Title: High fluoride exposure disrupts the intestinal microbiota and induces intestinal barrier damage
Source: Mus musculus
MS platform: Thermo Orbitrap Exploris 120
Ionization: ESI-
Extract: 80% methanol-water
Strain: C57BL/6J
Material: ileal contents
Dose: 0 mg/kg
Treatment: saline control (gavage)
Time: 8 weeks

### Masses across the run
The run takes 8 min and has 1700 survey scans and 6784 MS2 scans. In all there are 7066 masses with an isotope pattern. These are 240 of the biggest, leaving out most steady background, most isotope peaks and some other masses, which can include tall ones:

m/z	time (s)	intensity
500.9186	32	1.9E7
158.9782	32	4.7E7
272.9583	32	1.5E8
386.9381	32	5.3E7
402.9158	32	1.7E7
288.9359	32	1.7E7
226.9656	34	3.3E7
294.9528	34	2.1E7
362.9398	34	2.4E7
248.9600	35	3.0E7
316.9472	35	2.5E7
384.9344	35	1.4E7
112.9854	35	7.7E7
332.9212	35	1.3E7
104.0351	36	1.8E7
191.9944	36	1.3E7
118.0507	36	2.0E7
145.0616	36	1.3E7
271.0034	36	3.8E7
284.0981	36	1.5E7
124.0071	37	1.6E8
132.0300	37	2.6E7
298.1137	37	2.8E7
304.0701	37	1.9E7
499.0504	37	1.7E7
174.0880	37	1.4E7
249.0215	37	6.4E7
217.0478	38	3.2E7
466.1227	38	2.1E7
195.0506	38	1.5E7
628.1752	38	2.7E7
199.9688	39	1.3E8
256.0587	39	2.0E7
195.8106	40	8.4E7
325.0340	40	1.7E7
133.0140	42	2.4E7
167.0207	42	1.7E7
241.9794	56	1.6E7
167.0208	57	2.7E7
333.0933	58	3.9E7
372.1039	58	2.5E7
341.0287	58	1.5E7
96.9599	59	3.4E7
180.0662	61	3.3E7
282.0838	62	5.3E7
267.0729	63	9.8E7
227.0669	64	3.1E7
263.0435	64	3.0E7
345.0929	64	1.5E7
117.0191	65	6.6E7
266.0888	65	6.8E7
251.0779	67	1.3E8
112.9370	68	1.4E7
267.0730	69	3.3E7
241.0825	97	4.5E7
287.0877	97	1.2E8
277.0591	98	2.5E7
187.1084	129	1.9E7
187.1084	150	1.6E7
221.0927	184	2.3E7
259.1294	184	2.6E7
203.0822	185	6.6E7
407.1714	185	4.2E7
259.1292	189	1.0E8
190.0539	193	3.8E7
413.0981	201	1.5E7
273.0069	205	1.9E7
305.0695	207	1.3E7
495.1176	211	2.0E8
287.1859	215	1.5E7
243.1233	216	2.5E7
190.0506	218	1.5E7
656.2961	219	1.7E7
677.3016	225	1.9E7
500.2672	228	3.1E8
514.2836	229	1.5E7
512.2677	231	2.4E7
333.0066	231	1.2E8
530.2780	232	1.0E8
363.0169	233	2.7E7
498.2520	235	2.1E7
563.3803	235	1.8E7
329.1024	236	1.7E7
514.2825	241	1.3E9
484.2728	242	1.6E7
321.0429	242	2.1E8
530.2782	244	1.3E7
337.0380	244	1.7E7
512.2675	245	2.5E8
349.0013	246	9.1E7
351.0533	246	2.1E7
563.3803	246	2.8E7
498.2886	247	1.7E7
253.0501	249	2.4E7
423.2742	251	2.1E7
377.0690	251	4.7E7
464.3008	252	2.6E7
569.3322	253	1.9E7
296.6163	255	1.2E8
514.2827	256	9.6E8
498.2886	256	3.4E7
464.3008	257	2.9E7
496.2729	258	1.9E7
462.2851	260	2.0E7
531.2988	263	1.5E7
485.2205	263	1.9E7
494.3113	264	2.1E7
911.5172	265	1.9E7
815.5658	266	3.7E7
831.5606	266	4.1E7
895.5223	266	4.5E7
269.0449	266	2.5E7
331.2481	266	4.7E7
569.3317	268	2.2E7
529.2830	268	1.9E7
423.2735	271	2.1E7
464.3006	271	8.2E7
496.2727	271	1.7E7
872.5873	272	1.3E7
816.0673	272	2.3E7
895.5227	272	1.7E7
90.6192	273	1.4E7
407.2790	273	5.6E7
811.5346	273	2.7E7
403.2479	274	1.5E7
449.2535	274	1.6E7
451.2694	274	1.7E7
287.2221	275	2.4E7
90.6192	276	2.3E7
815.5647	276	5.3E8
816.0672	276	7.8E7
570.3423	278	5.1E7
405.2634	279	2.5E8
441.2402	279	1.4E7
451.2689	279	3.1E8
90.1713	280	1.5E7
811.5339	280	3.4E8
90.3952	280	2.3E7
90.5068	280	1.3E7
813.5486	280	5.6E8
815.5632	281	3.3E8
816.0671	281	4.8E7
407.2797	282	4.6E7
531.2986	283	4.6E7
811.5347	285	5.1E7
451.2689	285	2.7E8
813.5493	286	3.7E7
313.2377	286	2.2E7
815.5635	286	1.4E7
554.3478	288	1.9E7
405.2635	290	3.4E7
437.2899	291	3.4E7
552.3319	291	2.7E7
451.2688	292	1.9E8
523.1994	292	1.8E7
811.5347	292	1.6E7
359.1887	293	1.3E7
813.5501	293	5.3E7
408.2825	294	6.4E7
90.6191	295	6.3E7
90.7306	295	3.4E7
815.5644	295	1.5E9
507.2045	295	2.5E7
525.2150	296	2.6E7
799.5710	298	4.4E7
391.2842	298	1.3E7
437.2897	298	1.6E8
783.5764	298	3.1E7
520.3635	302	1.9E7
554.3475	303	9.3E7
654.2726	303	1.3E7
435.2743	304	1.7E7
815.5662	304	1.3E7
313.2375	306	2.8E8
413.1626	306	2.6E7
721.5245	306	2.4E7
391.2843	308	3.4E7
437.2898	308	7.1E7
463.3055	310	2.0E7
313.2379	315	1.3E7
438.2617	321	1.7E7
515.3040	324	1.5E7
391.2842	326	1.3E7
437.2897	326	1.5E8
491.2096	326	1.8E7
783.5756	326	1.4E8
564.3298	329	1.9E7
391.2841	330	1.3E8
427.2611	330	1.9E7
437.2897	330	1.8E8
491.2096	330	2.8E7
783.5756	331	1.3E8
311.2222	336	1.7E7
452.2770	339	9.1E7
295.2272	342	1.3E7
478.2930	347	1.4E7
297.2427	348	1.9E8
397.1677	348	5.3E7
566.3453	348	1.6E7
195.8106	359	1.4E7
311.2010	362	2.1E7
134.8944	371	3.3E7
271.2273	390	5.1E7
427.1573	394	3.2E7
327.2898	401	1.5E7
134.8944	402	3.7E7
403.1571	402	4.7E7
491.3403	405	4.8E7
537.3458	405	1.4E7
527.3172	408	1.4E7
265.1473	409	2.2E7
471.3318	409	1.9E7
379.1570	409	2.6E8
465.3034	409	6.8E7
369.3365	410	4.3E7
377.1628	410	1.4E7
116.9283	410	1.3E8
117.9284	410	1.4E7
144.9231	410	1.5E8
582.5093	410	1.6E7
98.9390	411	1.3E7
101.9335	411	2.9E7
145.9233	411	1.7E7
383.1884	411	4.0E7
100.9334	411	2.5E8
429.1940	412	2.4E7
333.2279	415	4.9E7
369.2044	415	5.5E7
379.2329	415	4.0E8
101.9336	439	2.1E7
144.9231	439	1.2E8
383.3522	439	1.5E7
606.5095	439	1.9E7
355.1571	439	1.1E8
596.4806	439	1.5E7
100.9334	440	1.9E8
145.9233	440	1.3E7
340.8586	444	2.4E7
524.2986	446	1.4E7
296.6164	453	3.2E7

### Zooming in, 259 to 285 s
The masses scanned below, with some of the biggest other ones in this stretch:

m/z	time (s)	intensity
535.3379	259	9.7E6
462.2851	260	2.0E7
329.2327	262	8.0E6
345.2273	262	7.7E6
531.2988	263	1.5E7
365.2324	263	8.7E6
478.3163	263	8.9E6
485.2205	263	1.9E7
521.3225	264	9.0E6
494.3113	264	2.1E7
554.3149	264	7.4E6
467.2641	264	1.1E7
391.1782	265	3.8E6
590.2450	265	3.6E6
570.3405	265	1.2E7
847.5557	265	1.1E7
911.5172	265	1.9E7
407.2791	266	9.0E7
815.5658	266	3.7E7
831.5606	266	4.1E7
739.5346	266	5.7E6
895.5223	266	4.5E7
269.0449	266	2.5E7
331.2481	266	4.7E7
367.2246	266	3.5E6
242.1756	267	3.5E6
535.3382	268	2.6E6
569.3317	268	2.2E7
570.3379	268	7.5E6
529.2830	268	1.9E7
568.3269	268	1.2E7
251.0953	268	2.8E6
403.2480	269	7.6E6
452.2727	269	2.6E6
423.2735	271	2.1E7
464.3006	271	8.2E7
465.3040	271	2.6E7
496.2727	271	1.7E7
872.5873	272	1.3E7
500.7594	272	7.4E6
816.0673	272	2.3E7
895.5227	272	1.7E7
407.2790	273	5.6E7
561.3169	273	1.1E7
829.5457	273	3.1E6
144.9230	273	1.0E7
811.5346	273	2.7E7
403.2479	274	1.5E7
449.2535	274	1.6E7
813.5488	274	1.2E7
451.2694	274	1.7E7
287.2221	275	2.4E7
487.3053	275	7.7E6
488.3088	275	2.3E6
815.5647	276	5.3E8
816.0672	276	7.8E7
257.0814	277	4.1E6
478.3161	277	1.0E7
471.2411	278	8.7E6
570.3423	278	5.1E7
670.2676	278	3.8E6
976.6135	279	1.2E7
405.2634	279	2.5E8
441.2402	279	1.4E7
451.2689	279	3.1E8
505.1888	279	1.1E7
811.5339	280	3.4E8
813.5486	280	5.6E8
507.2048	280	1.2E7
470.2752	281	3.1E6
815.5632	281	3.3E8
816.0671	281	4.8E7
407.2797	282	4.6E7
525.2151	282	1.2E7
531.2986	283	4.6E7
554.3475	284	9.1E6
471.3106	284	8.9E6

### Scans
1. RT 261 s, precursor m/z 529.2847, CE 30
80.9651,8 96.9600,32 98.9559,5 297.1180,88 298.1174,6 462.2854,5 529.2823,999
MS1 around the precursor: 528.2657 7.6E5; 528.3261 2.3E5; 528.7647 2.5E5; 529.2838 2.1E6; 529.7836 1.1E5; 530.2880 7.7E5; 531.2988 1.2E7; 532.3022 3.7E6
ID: Ion formula probably C27H47O6P2-. This ion alone may not settle the call.

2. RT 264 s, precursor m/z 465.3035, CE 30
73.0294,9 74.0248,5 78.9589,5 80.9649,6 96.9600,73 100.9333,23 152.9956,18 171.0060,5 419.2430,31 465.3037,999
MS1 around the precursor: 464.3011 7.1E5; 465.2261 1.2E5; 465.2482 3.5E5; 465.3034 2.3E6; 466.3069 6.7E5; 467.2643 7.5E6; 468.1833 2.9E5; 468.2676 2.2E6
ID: Likely cholesterol sulfate, CC(C)CCCC(C)C1CCC2C3CC=C4CC(OS(=O)(=O)O)CCC4(C)C3CCC12C or a close isomer (C27H46O4S, [M-H]-). Likely class: Steroids and steroid derivatives.
Peaks:
465.3037 = precursor
96.9600 = HO4S-
80.9649 = HO3S-
73.0294 = C3H5O2-

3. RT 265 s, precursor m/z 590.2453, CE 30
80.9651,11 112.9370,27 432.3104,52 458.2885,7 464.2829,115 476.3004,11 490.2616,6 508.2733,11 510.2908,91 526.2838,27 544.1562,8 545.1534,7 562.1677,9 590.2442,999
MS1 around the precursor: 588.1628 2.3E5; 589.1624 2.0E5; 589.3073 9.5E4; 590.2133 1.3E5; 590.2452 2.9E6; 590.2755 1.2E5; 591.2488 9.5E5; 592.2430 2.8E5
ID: Ion C27H44NO9S2-, likely [M-H]- of C27H45NO9S2; structure open. Likely class: Steroids and steroid derivatives.
Peaks:
590.2442 = precursor
526.2838 = C27H44NO7S- (loss of O2S)
508.2733 = C27H42NO6S- (loss of H2O3S)
490.2616 = C27H40NO5S-
476.3004 = C27H42NO6-
464.2829 = C26H42NO4S-
432.3104 = C26H42NO4-
112.9370 = HO3S2-
80.9651 = HO3S-
Candidates for C27H45NO9S2 [M-H]-, with the chance of each:
CC(CCC(=O)O)C1CCC2C3C(O)CC4CC(NC(CSS(=O)(=O)O)C(=O)O)CCC4(C)C3CC(O)C12C (in silico) (0.09)
CC(CCC(=O)NC(CSS(=O)(=O)O)C(=O)O)C1CCC2C3C(O)CC4CC(O)CCC4(C)C3CC(O)C12C (in silico) (0.04)
not listed (0.87)

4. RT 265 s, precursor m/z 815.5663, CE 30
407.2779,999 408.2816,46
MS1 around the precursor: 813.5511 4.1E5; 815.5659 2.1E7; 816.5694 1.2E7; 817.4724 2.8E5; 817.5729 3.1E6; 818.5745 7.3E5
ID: Ion formula C48H79O10-; adduct and structure open.

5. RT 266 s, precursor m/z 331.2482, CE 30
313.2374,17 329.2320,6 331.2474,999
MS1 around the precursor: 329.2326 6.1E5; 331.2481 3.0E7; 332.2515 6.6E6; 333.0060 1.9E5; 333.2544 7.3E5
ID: Ion C18H35O5-, likely [M-H]- of C18H36O5; structure open. Likely class: Fatty Acyls.
Peaks:
331.2474 = precursor
313.2374 = C18H33O4- (loss of H2O)
Candidates for C18H36O5 [M-H]-, with the chance of each:
Isophloionolic acid, O=C(O)CCCCCCCC(O)C(O)CCCCCCCCO (0.14)
O=C(O)CCCCCCCCC(O)C(O)CCCCCCCO (in silico) (0.03)
not listed (0.83)

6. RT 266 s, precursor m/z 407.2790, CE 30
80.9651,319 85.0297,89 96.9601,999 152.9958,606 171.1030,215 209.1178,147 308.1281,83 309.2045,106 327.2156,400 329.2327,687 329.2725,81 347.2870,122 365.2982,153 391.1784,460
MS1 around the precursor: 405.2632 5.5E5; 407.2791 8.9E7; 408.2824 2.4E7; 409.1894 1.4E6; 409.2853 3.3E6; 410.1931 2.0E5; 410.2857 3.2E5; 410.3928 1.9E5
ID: Ion formula C24H39O5-; adduct and structure open. This scan alone may not settle the call. Some main peaks are unassigned, so the spectrum may be mixed.

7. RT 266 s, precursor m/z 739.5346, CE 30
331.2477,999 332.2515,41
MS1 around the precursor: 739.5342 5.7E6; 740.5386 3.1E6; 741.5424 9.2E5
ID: Ion formula probably C42H75O10-.
Peaks:
331.2477 = C18H35O5-

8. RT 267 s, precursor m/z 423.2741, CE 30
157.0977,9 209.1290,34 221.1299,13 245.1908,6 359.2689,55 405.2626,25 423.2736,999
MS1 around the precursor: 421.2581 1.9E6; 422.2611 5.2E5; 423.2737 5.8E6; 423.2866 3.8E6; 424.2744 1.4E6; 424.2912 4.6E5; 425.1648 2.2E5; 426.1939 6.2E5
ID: Ion formula probably C24H39O6-. This ion alone may not settle the call.

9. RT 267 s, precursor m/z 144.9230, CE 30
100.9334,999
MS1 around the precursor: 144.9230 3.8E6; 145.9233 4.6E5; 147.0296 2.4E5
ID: Likely inorganic or metal-containing ion. This scan alone may not settle the call.

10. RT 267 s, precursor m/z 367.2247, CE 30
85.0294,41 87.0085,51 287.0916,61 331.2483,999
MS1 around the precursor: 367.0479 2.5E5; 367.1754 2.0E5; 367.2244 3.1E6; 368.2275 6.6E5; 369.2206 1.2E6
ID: Comes out with scan 5, and together they fit one molecule, C18H36O5, as [M-H]- there and [M+Cl]- here. So this ion is probably C18H36ClO5-.
Peaks:
331.2483 = C18H35O5- (loss of HCl)
87.0085 = C3H3O3-
85.0294 = C4H5O2-

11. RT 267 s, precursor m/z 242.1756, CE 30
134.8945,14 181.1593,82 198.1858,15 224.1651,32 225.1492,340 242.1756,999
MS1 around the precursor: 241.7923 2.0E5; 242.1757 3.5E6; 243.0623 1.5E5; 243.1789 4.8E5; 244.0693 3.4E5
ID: Ion C13H24NO3-, likely [M-H]- of C13H25NO3; structure open. Likely class: Fatty Acyls.
Peaks:
242.1756 = precursor
225.1492 = C13H21O3- (loss of NH3)
224.1651 = C13H22NO2- (loss of H2O)
198.1858 = C12H24NO- (loss of CO2)
181.1593 = C12H21O- (loss of CH3NO2)
Candidates for C13H25NO3 [M-H]-, with the chance of each:
13-amino-13-oxotridecanoic acid, NC(=O)CCCCCCCCCCCC(=O)O (in silico) (0.17)
not listed (0.83)

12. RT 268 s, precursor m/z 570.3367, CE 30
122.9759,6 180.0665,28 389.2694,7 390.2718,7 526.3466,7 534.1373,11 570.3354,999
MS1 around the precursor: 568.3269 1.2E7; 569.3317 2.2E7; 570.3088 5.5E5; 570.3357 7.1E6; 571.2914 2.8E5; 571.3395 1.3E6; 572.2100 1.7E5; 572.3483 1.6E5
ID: Ion formula probably C30H49O10-. What was isolated is the M+1 isotope of that ion.

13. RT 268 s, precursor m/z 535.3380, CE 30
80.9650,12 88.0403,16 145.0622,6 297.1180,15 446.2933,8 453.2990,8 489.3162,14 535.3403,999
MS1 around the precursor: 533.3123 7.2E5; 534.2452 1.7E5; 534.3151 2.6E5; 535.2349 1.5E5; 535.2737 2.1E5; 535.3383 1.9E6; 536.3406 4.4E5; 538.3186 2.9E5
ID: Ion formula C29H47N2O7-; adduct and structure open. This scan alone may not settle the call.

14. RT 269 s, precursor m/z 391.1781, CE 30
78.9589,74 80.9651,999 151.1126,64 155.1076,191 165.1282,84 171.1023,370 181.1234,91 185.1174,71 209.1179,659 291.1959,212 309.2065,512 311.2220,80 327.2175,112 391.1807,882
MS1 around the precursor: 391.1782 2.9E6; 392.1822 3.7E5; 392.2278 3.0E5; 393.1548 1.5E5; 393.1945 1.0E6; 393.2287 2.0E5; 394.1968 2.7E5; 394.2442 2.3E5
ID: Ion C18H31O7S-, likely [M-H]- of C18H32O7S; structure open.
Peaks:
391.1807 = precursor
327.2175 = C18H31O5- (loss of O2S)
311.2220 = C18H31O4- (loss of SO3)
309.2065 = C18H29O4- (loss of H2O3S)
291.1959 = C18H27O3-
209.1179 = C12H17O3-
185.1174 = C10H17O3-
181.1234 = C11H17O2-
171.1023 = C9H15O3-
165.1282 = C11H17O-
155.1076 = C9H15O2-
151.1126 = C10H15O-
80.9651 = HO3S-

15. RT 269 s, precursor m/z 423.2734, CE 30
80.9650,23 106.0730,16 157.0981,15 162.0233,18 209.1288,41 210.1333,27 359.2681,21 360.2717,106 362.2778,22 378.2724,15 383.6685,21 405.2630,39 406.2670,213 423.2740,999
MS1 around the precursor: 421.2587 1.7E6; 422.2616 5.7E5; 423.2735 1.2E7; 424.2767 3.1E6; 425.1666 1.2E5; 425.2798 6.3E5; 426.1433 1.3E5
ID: Losses from the precursor: H2O to 405.2630. No confident formula. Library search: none.

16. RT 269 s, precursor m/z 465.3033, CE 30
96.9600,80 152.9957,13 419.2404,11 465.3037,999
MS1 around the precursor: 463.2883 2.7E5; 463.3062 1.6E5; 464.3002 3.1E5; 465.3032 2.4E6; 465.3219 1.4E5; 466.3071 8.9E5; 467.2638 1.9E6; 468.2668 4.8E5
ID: Ion formula C26H42NO6-; adduct and structure open. What was isolated is the M+1 isotope of that ion.

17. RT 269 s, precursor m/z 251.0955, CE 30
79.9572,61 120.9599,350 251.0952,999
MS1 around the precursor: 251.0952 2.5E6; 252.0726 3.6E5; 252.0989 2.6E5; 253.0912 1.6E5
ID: Ion C10H19O5S-, likely [M-H]- of C10H20O5S; structure open. Likely class: Organic sulfonic acids and derivatives.
Peaks:
251.0952 = precursor
120.9599 = C2HO4S-
Candidates for C10H20O5S [M-H]-, with the chance of each:
2-octoxy-2-oxoethanesulfonic acid, CCCCCCCCOC(=O)CS(=O)(=O)O (0.47)
2-(6-methylheptoxy)-2-oxoethanesulfonic acid, CC(C)CCCCCOC(=O)CS(=O)(=O)O (0.06)
CCCCC(CC)COC(=O)CS(=O)(=O)O (in silico) (0.05)
not listed (0.42)

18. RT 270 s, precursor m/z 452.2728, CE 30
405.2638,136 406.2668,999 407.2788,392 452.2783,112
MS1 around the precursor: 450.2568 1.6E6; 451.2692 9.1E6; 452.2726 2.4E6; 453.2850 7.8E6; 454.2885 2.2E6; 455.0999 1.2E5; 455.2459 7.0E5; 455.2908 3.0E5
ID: Ion formula C25H39O7-; adduct and structure open. What was isolated is the M+1 isotope of that ion.

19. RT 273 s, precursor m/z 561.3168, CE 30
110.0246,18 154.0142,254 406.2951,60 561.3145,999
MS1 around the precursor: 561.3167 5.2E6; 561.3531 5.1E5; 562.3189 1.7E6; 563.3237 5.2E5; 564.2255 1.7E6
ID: Ion formula C30H45N2O8-; adduct and structure open. Likely class: Steroids and steroid derivatives.
Peaks:
561.3145 = precursor
406.2951 = C24H40NO4-
154.0142 = C6H4NO4-
110.0246 = C5H4NO2-

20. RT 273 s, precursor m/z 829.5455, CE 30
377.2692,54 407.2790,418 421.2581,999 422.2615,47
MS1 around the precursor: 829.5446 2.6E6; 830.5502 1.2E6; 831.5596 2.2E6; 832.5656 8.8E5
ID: Ion formula probably C48H77O11-. This ion alone may not settle the call.
Peaks:
421.2581 = C24H37O6-
407.2790 = C24H39O5-
377.2692 = C23H37O4-

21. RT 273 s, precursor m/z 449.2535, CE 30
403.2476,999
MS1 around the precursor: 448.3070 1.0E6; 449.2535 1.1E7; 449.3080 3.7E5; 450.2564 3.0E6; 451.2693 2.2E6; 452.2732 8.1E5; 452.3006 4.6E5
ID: Ion formula C25H37O7-; adduct and structure open. Likely class: Steroids and steroid derivatives.
Peaks:
403.2476 = C24H35O5- (loss of CH2O2)

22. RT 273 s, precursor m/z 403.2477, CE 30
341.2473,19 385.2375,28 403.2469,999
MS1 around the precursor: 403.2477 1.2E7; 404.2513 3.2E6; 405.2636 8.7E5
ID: Comes out with scan 21, which has this ion among its fragments, so it may be a piece broken off in the ion source. Without that clue: Ion C24H35O5-, likely [M-H]- of C24H36O5; structure open.
Peaks:
403.2469 = precursor
385.2375 = C24H33O4- (loss of H2O)
341.2473 = C23H33O2- (loss of CH2O3)
Candidates for C24H36O5 [M-H]-, with the chance of each:
7alpha,12alpha-dihydroxy-3-oxochol-4-en-24-oate, CC(CCC(=O)O)C1CCC2C3C(O)CC4=CC(=O)CCC4(C)C3CC(O)C12C (0.10)
C=C1C(=CC=C2CCCC3(C)C2CCC3C(C)CC(O)C(=O)O)CC(O)CC1O (0.10)
3alpha,11-Dihydroxy-12-oxo-5beta-chol-9(11)-en-24-oic Acid, CC(CCC(=O)O)C1CCC2C3CCC4CC(O)CCC4(C)C3=C(O)C(=O)C12C (0.08)
CC(CCC(=O)O)C1CC(=O)C2=C3CCC4CC(O)CCC4(C)C3CC(O)C21C (0.07)
3alpha-Hydroxy-1,7-dioxo-5beta-cholan-24-oic Acid, CC(CCC(=O)O)C1CCC2C3C(=O)CC4CC(O)CC(=O)C4(C)C3CCC12C (0.05)
not listed (0.60)

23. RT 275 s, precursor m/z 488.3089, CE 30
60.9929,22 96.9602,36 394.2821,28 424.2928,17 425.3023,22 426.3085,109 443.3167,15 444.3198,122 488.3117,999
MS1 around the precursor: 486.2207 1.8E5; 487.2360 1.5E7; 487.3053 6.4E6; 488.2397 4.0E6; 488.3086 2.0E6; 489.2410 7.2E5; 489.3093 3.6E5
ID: Ion formula probably C29H43O6-. What was isolated is the M+1 isotope of that ion. The spectrum may be mixed.

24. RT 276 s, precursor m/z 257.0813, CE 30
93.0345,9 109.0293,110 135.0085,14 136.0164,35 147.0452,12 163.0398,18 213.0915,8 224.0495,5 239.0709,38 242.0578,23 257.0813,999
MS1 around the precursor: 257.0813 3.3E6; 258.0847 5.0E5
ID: Tentative: O-Desmethylangolensin (C15H14O4, [M-H]-), CC(C(=O)c1ccc(O)cc1O)c1ccc(O)cc1, or a close isomer.
Peaks:
257.0813 = precursor
242.0578 = C14H10O4-•
239.0709 = C15H11O3- (loss of H2O)
213.0915 = C14H13O2- (loss of CO2)
163.0398 = C9H7O3- (loss of C6H6O)
147.0452 = C9H7O2-
136.0164 = C7H4O3-•
109.0293 = C6H5O2-

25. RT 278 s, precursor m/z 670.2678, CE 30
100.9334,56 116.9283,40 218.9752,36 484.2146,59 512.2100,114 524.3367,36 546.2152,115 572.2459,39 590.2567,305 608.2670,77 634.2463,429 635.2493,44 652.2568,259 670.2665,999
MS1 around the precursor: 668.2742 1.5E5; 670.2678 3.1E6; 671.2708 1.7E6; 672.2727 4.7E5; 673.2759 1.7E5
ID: Losses from the precursor: H2O to 652.2568, 2 H2O to 634.2463. Candidate ion formulas, none certain: C26H44N3O17-, score 0.13. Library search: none.

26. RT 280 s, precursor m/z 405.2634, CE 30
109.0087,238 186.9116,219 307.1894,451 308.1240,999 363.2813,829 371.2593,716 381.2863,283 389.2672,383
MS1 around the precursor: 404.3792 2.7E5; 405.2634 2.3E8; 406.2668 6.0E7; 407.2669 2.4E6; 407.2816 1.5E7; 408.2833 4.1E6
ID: Ion formula C24H37O5-; adduct and structure open. This scan alone may not settle the call. Some main peaks are unassigned, so the spectrum may be mixed.

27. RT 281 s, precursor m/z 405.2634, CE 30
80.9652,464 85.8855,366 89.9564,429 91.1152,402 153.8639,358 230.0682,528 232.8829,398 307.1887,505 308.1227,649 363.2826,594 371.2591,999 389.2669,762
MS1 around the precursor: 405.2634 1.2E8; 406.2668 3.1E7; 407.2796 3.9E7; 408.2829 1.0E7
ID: Ion formula C24H37O5-; adduct and structure open. This ion alone may not settle the call. Some main peaks are unassigned, so the spectrum may be mixed.

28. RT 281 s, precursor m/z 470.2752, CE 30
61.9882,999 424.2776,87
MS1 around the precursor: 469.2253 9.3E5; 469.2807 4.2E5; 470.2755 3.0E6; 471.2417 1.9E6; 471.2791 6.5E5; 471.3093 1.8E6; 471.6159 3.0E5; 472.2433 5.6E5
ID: Ion formula probably C24H40NO8-. This scan alone may not settle the call.

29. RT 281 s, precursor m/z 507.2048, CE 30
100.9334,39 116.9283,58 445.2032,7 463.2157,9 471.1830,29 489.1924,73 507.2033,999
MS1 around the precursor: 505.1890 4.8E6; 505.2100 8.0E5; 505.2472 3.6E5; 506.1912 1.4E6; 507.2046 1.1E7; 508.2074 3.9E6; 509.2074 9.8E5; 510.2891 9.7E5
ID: Losses from the precursor: 2 H2O to 471.1830, CO2 to 463.2157. No confident formula. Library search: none.

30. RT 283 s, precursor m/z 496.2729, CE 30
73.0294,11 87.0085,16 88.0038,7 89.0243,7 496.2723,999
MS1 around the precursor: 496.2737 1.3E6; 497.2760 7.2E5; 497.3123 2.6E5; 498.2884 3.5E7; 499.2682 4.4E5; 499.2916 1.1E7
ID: Ion formula probably C26H42NO6S-. This ion alone may not settle the call.
Peaks:
496.2723 = precursor
89.0243 = C3H5O3-
88.0038 = C2H2NO3-
87.0085 = C3H3O3-
73.0294 = C3H5O2-

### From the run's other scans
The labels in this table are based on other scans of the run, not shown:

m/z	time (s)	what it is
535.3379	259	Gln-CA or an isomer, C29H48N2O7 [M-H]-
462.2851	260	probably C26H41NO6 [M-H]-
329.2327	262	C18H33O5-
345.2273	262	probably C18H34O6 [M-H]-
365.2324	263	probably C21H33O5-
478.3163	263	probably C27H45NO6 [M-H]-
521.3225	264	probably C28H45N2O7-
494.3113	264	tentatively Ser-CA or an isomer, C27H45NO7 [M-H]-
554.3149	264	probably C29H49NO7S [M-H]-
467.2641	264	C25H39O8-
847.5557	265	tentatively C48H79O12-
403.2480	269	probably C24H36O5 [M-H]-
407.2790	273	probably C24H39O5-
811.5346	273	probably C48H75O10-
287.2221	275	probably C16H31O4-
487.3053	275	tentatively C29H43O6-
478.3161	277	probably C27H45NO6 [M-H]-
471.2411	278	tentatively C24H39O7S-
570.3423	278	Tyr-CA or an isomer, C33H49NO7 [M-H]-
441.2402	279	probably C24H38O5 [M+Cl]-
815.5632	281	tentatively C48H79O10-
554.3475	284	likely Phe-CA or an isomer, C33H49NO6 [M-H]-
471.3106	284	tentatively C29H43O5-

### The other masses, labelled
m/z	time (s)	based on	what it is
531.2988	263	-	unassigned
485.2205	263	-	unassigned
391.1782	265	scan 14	probably C18H32O7S [M-H]-
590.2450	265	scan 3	probably C27H45NO9S2 [M-H]-
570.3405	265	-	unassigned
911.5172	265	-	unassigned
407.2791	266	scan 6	probably C24H39O5- (the spectrum may be mixed)
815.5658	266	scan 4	probably C48H79O10-
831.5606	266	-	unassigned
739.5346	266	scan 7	tentatively C42H75O10-
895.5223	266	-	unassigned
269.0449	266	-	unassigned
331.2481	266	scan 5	probably C18H36O5 [M-H]-
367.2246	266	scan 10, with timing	probably [M+Cl]- of the molecule that gives 331.2481 (C18H36O5)
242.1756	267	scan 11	probably C13H25NO3 [M-H]-
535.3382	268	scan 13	probably C29H47N2O7-
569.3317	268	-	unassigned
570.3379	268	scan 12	perhaps an isotope peak of C30H49O10-
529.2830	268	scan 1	tentatively C27H47O6P2-
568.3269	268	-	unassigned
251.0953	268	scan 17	probably C10H20O5S [M-H]-
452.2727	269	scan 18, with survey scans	probably an isotope peak of 451.2693
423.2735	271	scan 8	tentatively C24H39O6-
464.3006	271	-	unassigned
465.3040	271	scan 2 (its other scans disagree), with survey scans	probably an isotope peak of 464.3006, and not the ion that its scan alone suggests
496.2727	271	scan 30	tentatively C26H42NO6S-
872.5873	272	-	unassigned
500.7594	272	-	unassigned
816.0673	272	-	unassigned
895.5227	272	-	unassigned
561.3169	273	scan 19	C30H45N2O8-
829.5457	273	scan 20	tentatively C48H77O11-
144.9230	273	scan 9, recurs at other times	probably an inorganic or metal-containing ion (perhaps background, or a peak's tail)
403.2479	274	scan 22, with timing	C24H35O5-, probably an in-source fragment of the molecule that gives 449.2535 (C25H37O7-)
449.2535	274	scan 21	C25H37O7-
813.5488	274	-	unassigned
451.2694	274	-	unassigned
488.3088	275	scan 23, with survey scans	probably an isotope peak of 487.3053
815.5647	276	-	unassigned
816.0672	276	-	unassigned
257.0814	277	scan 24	tentatively O-Desmethylangolensin or an isomer, C15H14O4 [M-H]-
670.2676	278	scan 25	unassigned
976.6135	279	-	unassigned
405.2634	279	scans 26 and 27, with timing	probably [M-H]- of the molecule that gives 441.2402 (C24H38O5)
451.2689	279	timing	probably [M+HCOO]- of the molecule that gives 441.2402 (C24H38O5)
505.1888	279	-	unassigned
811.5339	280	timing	probably [2M-H]- of the molecule that gives 441.2402 (C24H38O5)
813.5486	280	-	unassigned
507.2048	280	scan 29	unassigned
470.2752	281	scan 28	tentatively C24H40NO8-
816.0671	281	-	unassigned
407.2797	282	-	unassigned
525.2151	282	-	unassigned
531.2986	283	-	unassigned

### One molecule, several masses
- At 266 s, 2 masses probably come from one molecule, C18H36O5: 331.2481 [M-H]- and 367.2246 [M+Cl]-.
- At 279 s, 4 masses probably come from one molecule, C24H38O5: 441.2402 [M+Cl]-, 405.2634 [M-H]-, 451.2689 [M+HCOO]- and 811.5339 [2M-H]-.